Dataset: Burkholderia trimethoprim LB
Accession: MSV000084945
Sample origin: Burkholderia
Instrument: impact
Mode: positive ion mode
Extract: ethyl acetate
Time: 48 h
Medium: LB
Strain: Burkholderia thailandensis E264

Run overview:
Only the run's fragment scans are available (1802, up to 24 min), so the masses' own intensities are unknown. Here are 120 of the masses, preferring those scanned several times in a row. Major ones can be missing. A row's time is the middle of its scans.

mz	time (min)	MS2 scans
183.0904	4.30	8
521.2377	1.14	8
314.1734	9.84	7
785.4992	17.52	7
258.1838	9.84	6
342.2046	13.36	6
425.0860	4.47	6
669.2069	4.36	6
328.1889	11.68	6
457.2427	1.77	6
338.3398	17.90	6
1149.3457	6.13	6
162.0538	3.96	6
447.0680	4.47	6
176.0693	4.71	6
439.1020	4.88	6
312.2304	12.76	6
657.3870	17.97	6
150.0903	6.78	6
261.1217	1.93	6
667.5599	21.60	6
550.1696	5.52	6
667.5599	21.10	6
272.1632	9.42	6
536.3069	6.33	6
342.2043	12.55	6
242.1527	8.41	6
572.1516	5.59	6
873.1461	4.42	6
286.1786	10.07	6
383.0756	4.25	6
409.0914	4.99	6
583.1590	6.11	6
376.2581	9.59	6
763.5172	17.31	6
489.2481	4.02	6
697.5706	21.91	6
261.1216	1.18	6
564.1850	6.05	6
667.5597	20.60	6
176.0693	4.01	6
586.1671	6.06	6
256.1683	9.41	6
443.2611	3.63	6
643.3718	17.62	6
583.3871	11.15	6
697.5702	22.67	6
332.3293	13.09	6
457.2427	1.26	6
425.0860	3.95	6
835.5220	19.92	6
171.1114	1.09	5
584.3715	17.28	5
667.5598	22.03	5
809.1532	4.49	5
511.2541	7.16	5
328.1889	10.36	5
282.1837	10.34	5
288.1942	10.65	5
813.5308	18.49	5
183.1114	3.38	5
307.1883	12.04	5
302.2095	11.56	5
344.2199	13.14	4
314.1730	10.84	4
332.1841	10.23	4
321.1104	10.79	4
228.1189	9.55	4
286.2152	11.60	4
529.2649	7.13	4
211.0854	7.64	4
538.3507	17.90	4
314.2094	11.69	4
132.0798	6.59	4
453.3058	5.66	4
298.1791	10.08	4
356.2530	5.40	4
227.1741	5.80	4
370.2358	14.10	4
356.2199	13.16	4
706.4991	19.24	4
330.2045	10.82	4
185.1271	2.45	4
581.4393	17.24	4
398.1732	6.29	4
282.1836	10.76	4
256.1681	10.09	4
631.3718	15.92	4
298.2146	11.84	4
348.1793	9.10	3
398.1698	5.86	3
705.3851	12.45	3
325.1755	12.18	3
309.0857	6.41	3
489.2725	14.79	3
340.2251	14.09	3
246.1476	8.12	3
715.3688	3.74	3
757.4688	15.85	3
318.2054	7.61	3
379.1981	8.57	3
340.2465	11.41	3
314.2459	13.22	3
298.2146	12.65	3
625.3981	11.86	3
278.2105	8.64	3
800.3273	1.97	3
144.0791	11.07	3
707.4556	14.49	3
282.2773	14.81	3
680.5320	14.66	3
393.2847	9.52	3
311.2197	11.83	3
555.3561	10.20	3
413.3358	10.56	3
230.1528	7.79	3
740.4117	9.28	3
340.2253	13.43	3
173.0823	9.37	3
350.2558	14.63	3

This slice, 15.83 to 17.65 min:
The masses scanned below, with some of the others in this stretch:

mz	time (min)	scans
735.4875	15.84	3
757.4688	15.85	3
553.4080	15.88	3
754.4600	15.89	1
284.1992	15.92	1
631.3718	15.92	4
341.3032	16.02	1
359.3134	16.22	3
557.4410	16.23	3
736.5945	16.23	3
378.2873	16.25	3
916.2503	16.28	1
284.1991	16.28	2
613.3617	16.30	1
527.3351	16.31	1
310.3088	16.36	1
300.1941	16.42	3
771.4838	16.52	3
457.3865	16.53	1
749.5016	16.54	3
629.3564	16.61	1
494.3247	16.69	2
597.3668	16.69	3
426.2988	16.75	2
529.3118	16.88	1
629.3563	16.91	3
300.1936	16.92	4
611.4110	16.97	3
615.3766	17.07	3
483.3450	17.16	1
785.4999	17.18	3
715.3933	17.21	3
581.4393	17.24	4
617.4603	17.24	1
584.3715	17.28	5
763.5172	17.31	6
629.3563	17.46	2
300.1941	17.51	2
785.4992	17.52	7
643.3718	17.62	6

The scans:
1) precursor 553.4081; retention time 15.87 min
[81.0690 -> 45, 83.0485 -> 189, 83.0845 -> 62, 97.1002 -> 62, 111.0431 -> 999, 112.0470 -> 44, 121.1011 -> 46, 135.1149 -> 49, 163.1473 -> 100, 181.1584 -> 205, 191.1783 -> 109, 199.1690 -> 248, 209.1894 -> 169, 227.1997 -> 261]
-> Small ions: 163.1473 C12H19+, 97.1002 C7H13+, 83.0845 C6H11+, 83.0485 C5H7O+. Formula candidates: C32H57O7+ 0.37. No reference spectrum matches.

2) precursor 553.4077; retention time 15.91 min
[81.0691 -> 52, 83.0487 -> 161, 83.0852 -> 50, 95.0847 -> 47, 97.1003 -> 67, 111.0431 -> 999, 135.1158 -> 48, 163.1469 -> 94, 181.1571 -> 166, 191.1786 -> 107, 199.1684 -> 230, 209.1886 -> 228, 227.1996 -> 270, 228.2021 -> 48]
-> Formula candidates: C32H57O7+ 0.59. If right, neutral C32H56O7, [M+H]+. If C32H57O7+: assigned ions: 227.1996 C14H27O2+, 209.1886 C14H25O+, 199.1684 C12H23O2+, 191.1786 C14H23+, 181.1571 C12H21O+, 163.1469 C12H19+, 135.1158 C10H15+, 111.0431 C6H7O2+, 97.1003 C7H13+, 95.0847 C7H11+, 83.0852 C6H11+, 83.0487 C5H7O+, 81.0691 C6H9+. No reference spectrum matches.

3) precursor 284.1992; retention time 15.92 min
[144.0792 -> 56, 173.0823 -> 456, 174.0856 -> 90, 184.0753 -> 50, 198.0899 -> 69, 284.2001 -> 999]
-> [M+H]+ of C19H25NO; best candidate, uncertain: 3-methyl-2-[(E)-non-2-enyl]-1H-quinolin-4-one, CCCCCCC=CCc1[nH]c2ccccc2c(=O)c1C. Likely class: Quinolines and derivatives.
Chance of each structure for C19H25NO [M+H]+: 60% 3-methyl-2-[(E)-non-2-enyl]-1H-quinolin-4-one, CCCCCCC=CCc1[nH]c2ccccc2c(=O)c1C | 6% 2-methyl-3-[(Z)-non-2-enyl]-1H-quinolin-4-one, CCCCCCC=CCc1c(C)[nH]c2ccccc2c1=O | 34% not listed
Peaks: 284.2001 = C19H26NO+ (precursor) | 198.0899 = C13H12NO+ | 184.0753 = C12H10NO+ | 173.0823 = C11H11NO+• | 144.0792 = C10H10N+

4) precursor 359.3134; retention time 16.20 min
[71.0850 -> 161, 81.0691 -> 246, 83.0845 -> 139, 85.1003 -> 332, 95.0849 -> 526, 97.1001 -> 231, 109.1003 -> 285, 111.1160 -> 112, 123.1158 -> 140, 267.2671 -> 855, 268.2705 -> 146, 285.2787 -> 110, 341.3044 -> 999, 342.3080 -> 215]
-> MG 18:0, C21H42O4, [M+H]+ (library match). (monoacylglycerol).
Peaks: 341.3044 = C21H41O3+ | 267.2671 = C18H35O+ | 123.1158 = C9H15+ | 111.1160 = C8H15+ | 109.1003 = C8H13+ | 97.1001 = C7H13+ | 95.0849 = C7H11+ | 85.1003 = C6H13+ | 83.0845 = C6H11+ | 81.0691 = C6H9+ | 71.0850 = C5H11+

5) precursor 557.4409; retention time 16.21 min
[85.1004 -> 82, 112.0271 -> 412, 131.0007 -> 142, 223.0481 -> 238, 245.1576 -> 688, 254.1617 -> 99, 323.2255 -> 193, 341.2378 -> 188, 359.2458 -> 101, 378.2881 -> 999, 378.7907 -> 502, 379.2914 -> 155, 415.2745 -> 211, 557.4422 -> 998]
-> Small ions: 85.1004 C6H13+. No confident formula. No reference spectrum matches.

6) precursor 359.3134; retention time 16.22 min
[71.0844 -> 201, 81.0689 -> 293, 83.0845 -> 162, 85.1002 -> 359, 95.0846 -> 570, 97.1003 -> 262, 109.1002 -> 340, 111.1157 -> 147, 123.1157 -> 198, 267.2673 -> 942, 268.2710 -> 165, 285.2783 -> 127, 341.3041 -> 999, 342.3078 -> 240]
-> Lipid MG 18:0 (C21H42O4, [M+H]+), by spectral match. Branching and the place of the chain on the backbone are not determined. Compound class: monoacylglycerol.
Peaks: 341.3041 = C21H41O3+ | 285.2783 = C18H37O2+ | 267.2673 = C18H35O+ | 123.1157 = C9H15+ | 111.1157 = C8H15+ | 109.1002 = C8H13+ | 97.1003 = C7H13+ | 95.0846 = C7H11+ | 85.1002 = C6H13+ | 83.0845 = C6H11+ | 81.0689 = C6H9+ | 71.0844 = C5H11+

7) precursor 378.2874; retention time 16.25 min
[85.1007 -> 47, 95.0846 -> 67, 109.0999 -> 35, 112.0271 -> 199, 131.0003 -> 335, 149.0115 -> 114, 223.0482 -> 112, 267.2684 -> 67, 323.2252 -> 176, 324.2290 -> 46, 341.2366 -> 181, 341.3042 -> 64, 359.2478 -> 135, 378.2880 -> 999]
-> Small ions: 109.0999 C8H13+, 95.0846 C7H11+, 85.1007 C6H13+. No confident formula. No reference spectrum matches.

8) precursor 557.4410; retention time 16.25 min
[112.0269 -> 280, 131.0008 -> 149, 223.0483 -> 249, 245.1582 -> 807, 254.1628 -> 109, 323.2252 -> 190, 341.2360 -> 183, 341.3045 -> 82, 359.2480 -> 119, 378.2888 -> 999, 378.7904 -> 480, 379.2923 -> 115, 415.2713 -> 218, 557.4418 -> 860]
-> No confident formula. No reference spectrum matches.

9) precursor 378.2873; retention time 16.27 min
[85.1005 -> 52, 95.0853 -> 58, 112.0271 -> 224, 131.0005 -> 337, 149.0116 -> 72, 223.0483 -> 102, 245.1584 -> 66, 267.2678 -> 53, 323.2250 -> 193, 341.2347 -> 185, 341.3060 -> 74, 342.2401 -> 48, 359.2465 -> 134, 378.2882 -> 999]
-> Small ions: 95.0853 C7H11+, 85.1005 C6H13+. No confident formula. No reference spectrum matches.

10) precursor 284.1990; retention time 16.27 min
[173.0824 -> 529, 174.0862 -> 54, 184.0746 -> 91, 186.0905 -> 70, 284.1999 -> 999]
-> [M+H]+ of C19H25NO; best candidate, uncertain: 3-methyl-2-[(E)-non-2-enyl]-1H-quinolin-4-one, CCCCCCC=CCc1[nH]c2ccccc2c(=O)c1C. Likely class: Quinolines and derivatives.
Chance of each structure for C19H25NO [M+H]+: 60% 3-methyl-2-[(E)-non-2-enyl]-1H-quinolin-4-one, CCCCCCC=CCc1[nH]c2ccccc2c(=O)c1C | 6% 2-methyl-3-[(Z)-non-2-enyl]-1H-quinolin-4-one, CCCCCCC=CCc1c(C)[nH]c2ccccc2c1=O | 34% not listed
Peaks: 284.1999 = C19H26NO+ (precursor) | 186.0905 = C12H12NO+ | 184.0746 = C12H10NO+ | 173.0824 = C11H11NO+•

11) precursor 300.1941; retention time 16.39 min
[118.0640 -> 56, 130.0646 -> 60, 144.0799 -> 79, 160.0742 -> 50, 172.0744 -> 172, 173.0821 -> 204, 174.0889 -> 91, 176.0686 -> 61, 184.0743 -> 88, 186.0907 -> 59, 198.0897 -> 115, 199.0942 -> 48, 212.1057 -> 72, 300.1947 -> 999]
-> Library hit: CCCCCCC=CCc1c(C)c(O)c2ccccc2[n+]1[O-]; C19H25NO2; [M+H]+.
Peaks: 300.1947 = C19H26NO2+ (precursor) | 212.1057 = C14H14NO+ | 198.0897 = C13H12NO+ | 186.0907 = C12H12NO+ | 173.0821 = C11H11NO+• | 172.0744 = C11H10NO+ | 160.0742 = C10H10NO+ | 144.0799 = C10H10N+ | 130.0646 = C9H8N+ | 118.0640 = C8H8N+

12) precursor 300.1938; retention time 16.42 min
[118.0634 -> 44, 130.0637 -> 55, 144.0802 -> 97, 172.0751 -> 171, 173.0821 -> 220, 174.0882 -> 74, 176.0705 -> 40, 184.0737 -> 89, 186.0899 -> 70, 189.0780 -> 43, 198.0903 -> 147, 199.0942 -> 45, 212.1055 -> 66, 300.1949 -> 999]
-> C19H25NO2, [M+H]+: CCCCCCC=CCc1c(C)c(O)c2ccccc2[n+]1[O-] or an isomer (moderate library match).
Peaks: 300.1949 = C19H26NO2+ (precursor) | 212.1055 = C14H14NO+ | 198.0903 = C13H12NO+ | 189.0780 = C11H11NO2+• | 186.0899 = C12H12NO+ | 176.0705 = C10H10NO2+ | 173.0821 = C11H11NO+• | 172.0751 = C11H10NO+ | 144.0802 = C10H10N+ | 130.0637 = C9H8N+

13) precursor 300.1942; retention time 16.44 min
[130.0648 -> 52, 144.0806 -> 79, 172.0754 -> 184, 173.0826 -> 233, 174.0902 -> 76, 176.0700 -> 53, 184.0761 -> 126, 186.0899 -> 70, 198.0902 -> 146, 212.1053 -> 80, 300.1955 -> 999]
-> C19H25NO2, [M+H]+: c1(O)c(C)c(CC=CCCCCCC)[n+]([O-])c2ccccc12 or an isomer (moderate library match).
Peaks: 300.1955 = C19H26NO2+ (precursor) | 212.1053 = C14H14NO+ | 198.0902 = C13H12NO+ | 186.0899 = C12H12NO+ | 176.0700 = C10H10NO2+ | 174.0902 = C11H12NO+ | 173.0826 = C11H11NO+• | 172.0754 = C11H10NO+ | 144.0806 = C10H10N+ | 130.0648 = C9H8N+

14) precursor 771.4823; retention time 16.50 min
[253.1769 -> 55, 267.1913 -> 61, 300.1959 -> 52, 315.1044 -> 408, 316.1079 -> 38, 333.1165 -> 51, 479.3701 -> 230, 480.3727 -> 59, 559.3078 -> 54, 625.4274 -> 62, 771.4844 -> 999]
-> C39H72NaO13+; most likely C39H72O13 as [M+Na]+. No structure assigned.
Chance of each structure for C39H72O13 [M+Na]+: 13% CCCCCCCCCCCC(CC(=O)OC(CCCCCCCCCC)CC(=O)O)OC1OC(C)C(O)C(O)C1OC1OC(C)C(O)C(O)C1O (in silico) | 4% CCCCCCCCCCCC(CC(=O)O)OC(=O)CC(CCCCCCCCCC)OC1OC(C)C(O)C(O)C1OC1OC(C)C(O)C(O)C1O (in silico) | 83% not listed
Peaks: 771.4844 = C39H72NaO13+ (precursor) | 333.1165 = C14H21O9+ | 267.1913 = C14H28NaO3+ | 253.1769 = C13H26NaO3+

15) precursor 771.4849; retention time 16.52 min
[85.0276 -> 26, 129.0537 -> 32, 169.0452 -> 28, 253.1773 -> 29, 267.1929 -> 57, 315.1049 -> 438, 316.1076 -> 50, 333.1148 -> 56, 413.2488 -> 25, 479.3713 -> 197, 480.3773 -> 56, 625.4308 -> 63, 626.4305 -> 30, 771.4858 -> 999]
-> C39H72NaO13+; most likely C39H72O13 as [M+Na]+. No structure assigned.
Chance of each structure for C39H72O13 [M+Na]+: 13% CCCCCCCCCCCC(CC(=O)OC(CCCCCCCCCC)CC(=O)O)OC1OC(C)C(O)C(O)C1OC1OC(C)C(O)C(O)C1O (in silico) | 4% CCCCCCCCCCCC(CC(=O)O)OC(=O)CC(CCCCCCCCCC)OC1OC(C)C(O)C(O)C1OC1OC(C)C(O)C(O)C1O (in silico) | 83% not listed
Peaks: 771.4858 = C39H72NaO13+ (precursor) | 479.3713 = C29H51O5+ | 413.2488 = C20H38NaO7+ | 315.1049 = C14H19O8+ | 267.1929 = C16H27O3+ | 253.1773 = C15H25O3+ | 169.0452 = C6H10NaO4+ | 129.0537 = C6H9O3+ | 85.0276 = C4H5O2+

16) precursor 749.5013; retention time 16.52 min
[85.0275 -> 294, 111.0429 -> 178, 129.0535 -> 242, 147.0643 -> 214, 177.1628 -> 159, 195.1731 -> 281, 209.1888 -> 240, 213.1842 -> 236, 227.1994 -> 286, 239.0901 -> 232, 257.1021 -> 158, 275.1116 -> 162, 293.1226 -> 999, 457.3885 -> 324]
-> Elutes with scan 14, and together they fit one molecule, C39H72O13, as [M+Na]+ there and [M+H]+ here. That would make the ion C39H73O13+.
Chance of each structure for C39H72O13 [M+H]+: 11% CCCCCCCCCCCC(CC(=O)OC(CCCCCCCCCC)CC(=O)O)OC1OC(C)C(O)C(O)C1OC1OC(C)C(O)C(O)C1O (in silico) | 6% CCCCCCCCCCCC(CC(=O)O)OC(=O)CC(CCCCCCCCCC)OC1OC(C)C(O)C(O)C1OC1OC(C)C(O)C(O)C1O (in silico) | 83% not listed
Peaks: 293.1226 = C12H21O8+ | 275.1116 = C12H19O7+ | 239.0901 = C12H15O5+ | 227.1994 = C14H27O2+ | 213.1842 = C13H25O2+ | 209.1888 = C14H25O+ | 195.1731 = C13H23O+ | 177.1628 = C13H21+ | 147.0643 = C6H11O4+ | 129.0535 = C6H9O3+ | 111.0429 = C6H7O2+ | 85.0275 = C4H5O2+

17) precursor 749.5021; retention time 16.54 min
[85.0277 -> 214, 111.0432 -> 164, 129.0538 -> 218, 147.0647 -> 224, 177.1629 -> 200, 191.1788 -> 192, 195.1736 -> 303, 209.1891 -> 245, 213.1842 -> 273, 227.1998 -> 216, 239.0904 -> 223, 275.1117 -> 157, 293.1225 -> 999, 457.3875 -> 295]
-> Appears at about the same time as scan 14, and the two masses fit one molecule, C39H72O13, as [M+Na]+ there and [M+H]+ here. So this ion is probably C39H73O13+.
Chance of each structure for C39H72O13 [M+H]+: 11% CCCCCCCCCCCC(CC(=O)OC(CCCCCCCCCC)CC(=O)O)OC1OC(C)C(O)C(O)C1OC1OC(C)C(O)C(O)C1O (in silico) | 6% CCCCCCCCCCCC(CC(=O)O)OC(=O)CC(CCCCCCCCCC)OC1OC(C)C(O)C(O)C1OC1OC(C)C(O)C(O)C1O (in silico) | 83% not listed
Peaks: 457.3875 = C27H53O5+ | 293.1225 = C12H21O8+ | 275.1117 = C12H19O7+ | 239.0904 = C12H15O5+ | 227.1998 = C14H27O2+ | 213.1842 = C13H25O2+ | 209.1891 = C14H25O+ | 195.1736 = C13H23O+ | 191.1788 = C14H23+ | 177.1629 = C13H21+ | 147.0647 = C6H11O4+ | 129.0538 = C6H9O3+ | 111.0432 = C6H7O2+ | 85.0277 = C4H5O2+

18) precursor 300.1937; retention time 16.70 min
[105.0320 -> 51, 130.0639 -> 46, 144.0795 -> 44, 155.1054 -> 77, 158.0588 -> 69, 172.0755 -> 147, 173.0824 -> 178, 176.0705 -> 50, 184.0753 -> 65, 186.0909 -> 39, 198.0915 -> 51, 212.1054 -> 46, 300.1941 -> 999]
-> Level 3: C19H25NO2 | [M+H]+ | CCCCCCC=CCc1c(C)c(O)c2ccccc2[n+]1[O-] or isomer.
Peaks: 300.1941 = C19H26NO2+ (precursor) | 212.1054 = C14H14NO+ | 186.0909 = C12H12NO+ | 184.0753 = C12H10NO+ | 176.0705 = C10H10NO2+ | 173.0824 = C11H11NO+• | 172.0755 = C11H10NO+ | 158.0588 = C10H8NO+ | 144.0795 = C10H10N+ | 130.0639 = C9H8N+

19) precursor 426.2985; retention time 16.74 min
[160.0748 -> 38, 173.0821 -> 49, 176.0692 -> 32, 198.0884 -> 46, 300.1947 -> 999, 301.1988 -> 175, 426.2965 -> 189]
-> Formula candidates: C27H40NO3+ 0.44. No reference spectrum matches.

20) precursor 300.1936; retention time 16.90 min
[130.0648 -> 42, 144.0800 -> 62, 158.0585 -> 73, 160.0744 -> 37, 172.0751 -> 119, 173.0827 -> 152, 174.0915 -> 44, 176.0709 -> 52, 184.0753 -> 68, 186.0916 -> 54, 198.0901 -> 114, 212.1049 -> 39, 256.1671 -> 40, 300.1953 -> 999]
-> C19H25NO2, [M+H]+: Oc1c(C)c(CC=CCCCCCC)[n+]([O-])c2ccccc12 or an isomer (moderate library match).
Peaks: 300.1953 = C19H26NO2+ (precursor) | 212.1049 = C14H14NO+ | 198.0901 = C13H12NO+ | 184.0753 = C12H10NO+ | 173.0827 = C11H11NO+• | 172.0751 = C11H10NO+ | 160.0744 = C10H10NO+ | 158.0585 = C10H8NO+ | 144.0800 = C10H10N+ | 130.0648 = C9H8N+

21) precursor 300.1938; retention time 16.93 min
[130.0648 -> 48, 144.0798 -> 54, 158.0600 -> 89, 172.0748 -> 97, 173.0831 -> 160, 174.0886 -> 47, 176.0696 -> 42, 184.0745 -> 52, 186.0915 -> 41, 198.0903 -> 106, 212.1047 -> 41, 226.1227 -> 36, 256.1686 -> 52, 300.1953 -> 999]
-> Level 3: C19H25NO2 | [M+H]+ | CCCCCCC=CCc1c(C)c(O)c2ccccc2[n+]1[O-] or isomer.
Peaks: 300.1953 = C19H26NO2+ (precursor) | 198.0903 = C13H12NO+ | 176.0696 = C10H10NO2+ | 173.0831 = C11H11NO+• | 172.0748 = C11H10NO+ | 158.0600 = C10H8NO+ | 144.0798 = C10H10N+ | 130.0648 = C9H8N+

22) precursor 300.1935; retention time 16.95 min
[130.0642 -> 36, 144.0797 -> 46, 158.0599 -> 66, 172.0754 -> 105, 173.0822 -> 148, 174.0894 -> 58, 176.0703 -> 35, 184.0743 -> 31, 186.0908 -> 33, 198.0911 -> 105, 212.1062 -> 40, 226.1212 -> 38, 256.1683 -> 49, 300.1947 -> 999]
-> The ion is C19H26NO2+. Likely class: Quinolines and derivatives.
Peaks: 300.1947 = C19H26NO2+ (precursor) | 256.1683 = C17H22NO+ | 226.1212 = C15H16NO+ | 212.1062 = C14H14NO+ | 198.0911 = C13H12NO+ | 186.0908 = C12H12NO+ | 176.0703 = C10H10NO2+ | 174.0894 = C11H12NO+ | 173.0822 = C11H11NO+• | 172.0754 = C11H10NO+ | 158.0599 = C10H8NO+ | 144.0797 = C10H10N+ | 130.0642 = C9H8N+

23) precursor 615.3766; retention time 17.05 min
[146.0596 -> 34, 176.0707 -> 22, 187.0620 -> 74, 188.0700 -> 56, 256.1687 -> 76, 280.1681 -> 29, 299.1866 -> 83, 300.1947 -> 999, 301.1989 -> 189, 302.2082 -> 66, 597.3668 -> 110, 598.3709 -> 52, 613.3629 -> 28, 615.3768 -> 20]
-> Mass differences fit H2O to 597.3668. Formula candidates: C38H51N2O5+ 0.35. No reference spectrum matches.

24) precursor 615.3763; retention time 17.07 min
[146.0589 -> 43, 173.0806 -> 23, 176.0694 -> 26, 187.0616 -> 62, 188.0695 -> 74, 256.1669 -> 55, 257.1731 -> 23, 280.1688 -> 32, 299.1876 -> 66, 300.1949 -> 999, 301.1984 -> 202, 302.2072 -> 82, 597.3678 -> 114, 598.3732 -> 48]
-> Mass differences fit H2O to 597.3678. Formula candidates: C38H51N2O5+ 0.32. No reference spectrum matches.

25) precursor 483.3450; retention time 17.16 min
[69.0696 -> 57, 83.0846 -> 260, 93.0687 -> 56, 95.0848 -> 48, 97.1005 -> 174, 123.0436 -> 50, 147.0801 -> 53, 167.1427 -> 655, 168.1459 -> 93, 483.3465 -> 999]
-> Best ion formula, uncertain: C31H47O4+.
Peaks: 483.3465 = C31H47O4+ (precursor) | 167.1427 = C11H19O+ | 147.0801 = C10H11O+ | 123.0436 = C7H7O2+ | 97.1005 = C7H13+ | 95.0848 = C7H11+ | 93.0687 = C7H9+ | 83.0846 = C6H11+ | 69.0696 = C5H9+

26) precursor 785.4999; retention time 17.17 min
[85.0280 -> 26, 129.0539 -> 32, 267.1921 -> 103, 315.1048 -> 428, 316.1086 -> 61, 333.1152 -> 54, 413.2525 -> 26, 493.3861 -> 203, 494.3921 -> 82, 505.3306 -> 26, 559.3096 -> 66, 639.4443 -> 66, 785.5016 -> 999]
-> Likely CCCCCCCCCCCC(CC(=O)O)OC(=O)CC(CCCCCCCCCCC)OC1OC(C)C(O)C(O)C1OC1OC(C)C(O)C(O)C1O or a close isomer (C40H74O13, [M+Na]+). Likely class: Fatty Acyls.
Peaks: 785.5016 = C40H74NaO13+ (precursor) | 639.4443 = C36H63O9+ | 559.3096 = C28H47O11+ | 505.3306 = C24H50NaO9+ | 493.3861 = C30H53O5+ | 413.2525 = C22H37O7+ | 315.1048 = C14H19O8+ | 267.1921 = C14H28NaO3+ | 129.0539 = C6H9O3+ | 85.0280 = C4H5O2+

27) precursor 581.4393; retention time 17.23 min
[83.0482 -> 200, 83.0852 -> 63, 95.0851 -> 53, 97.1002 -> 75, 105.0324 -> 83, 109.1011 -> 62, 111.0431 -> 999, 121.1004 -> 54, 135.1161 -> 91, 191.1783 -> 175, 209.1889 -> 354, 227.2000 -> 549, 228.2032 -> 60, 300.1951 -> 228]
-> Small ions: 135.1161 C10H15+, 121.1004 C9H13+, 109.1011 C8H13+, 97.1002 C7H13+, 95.0851 C7H11+, 83.0852 C6H11+. Formula candidates: C34H61O7+ 0.29; C35H57N4O3+ 0.09. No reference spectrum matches.

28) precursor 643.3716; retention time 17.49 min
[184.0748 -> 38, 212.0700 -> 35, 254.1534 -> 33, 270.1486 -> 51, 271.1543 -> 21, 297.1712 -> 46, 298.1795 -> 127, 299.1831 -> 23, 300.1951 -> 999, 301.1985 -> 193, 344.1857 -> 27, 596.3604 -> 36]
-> Formula candidates: C39H51N2O6+ 0.25. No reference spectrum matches.

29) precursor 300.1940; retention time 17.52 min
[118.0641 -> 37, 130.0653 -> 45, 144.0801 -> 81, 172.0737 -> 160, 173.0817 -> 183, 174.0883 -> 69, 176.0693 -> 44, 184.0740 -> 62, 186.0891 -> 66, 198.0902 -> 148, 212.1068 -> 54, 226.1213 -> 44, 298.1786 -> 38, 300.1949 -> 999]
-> Small ions: 144.0801 C10H10N+, 118.0641 C8H8N+. No confident formula. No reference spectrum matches.

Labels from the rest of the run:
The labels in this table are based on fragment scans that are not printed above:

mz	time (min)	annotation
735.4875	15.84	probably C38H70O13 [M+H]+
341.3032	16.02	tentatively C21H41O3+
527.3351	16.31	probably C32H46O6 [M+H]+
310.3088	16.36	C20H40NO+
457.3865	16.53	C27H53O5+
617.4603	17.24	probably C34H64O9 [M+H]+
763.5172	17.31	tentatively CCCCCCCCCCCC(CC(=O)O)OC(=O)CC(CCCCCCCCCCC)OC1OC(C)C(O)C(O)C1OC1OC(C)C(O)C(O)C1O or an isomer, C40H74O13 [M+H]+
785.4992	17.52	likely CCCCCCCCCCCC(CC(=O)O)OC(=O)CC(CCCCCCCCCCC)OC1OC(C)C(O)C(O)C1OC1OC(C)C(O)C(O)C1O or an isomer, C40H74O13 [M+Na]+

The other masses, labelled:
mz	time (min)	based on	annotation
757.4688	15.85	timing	probably [M+Na]+ of the molecule that gives 735.4875 (C38H70O13)
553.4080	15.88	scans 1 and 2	unlabelled
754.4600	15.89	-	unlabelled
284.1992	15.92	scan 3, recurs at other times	tentatively 3-methyl-2-[(E)-non-2-enyl]-1H-quinolin-4-one, C19H25NO [M+H]+ (perhaps background, or a peak's tail)
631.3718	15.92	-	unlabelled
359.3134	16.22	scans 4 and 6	putatively MG 18:0, C21H42O4 [M+H]+
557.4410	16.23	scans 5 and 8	unlabelled
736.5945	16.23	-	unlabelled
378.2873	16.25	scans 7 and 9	unlabelled
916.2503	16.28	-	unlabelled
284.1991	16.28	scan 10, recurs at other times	tentatively 3-methyl-2-[(E)-non-2-enyl]-1H-quinolin-4-one, C19H25NO [M+H]+ (perhaps background, or a peak's tail)
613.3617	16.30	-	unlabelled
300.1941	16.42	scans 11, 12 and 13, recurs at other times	putatively CCCCCCC=CCc1c(C)c(O)c2ccccc2[n+]1[O-], C19H25NO2 [M+H]+ (perhaps background, or a peak's tail)
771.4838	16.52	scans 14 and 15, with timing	probably [M+Na]+ of the molecule that gives 749.5016 (C39H72O13)
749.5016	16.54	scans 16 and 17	probably C39H72O13 [M+H]+
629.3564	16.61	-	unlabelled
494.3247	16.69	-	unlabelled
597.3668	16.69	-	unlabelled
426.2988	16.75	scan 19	unlabelled
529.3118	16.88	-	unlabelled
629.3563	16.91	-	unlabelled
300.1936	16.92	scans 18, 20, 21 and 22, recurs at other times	tentatively CCCCCCC=CCc1c(C)c(O)c2ccccc2[n+]1[O-] or an isomer, C19H25NO2 [M+H]+ (perhaps background, or a peak's tail)
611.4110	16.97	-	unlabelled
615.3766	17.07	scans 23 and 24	unlabelled
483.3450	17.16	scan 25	tentatively C31H47O4+
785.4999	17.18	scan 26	likely CCCCCCCCCCCC(CC(=O)O)OC(=O)CC(CCCCCCCCCCC)OC1OC(C)C(O)C(O)C1OC1OC(C)C(O)C(O)C1O or an isomer, C40H74O13 [M+Na]+
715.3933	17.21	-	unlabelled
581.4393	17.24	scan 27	unlabelled
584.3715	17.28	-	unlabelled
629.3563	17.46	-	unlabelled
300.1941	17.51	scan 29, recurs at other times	unlabelled (perhaps background, or a peak's tail)
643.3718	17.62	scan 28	unlabelled

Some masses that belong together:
- At 15.84 min, 2 masses probably come from one molecule, C38H70O13: 735.4875 [M+H]+ and 757.4688 [M+Na]+.
- At 16.54 min, 2 masses probably come from one molecule, C39H72O13: 749.5016 [M+H]+ and 771.4838 [M+Na]+.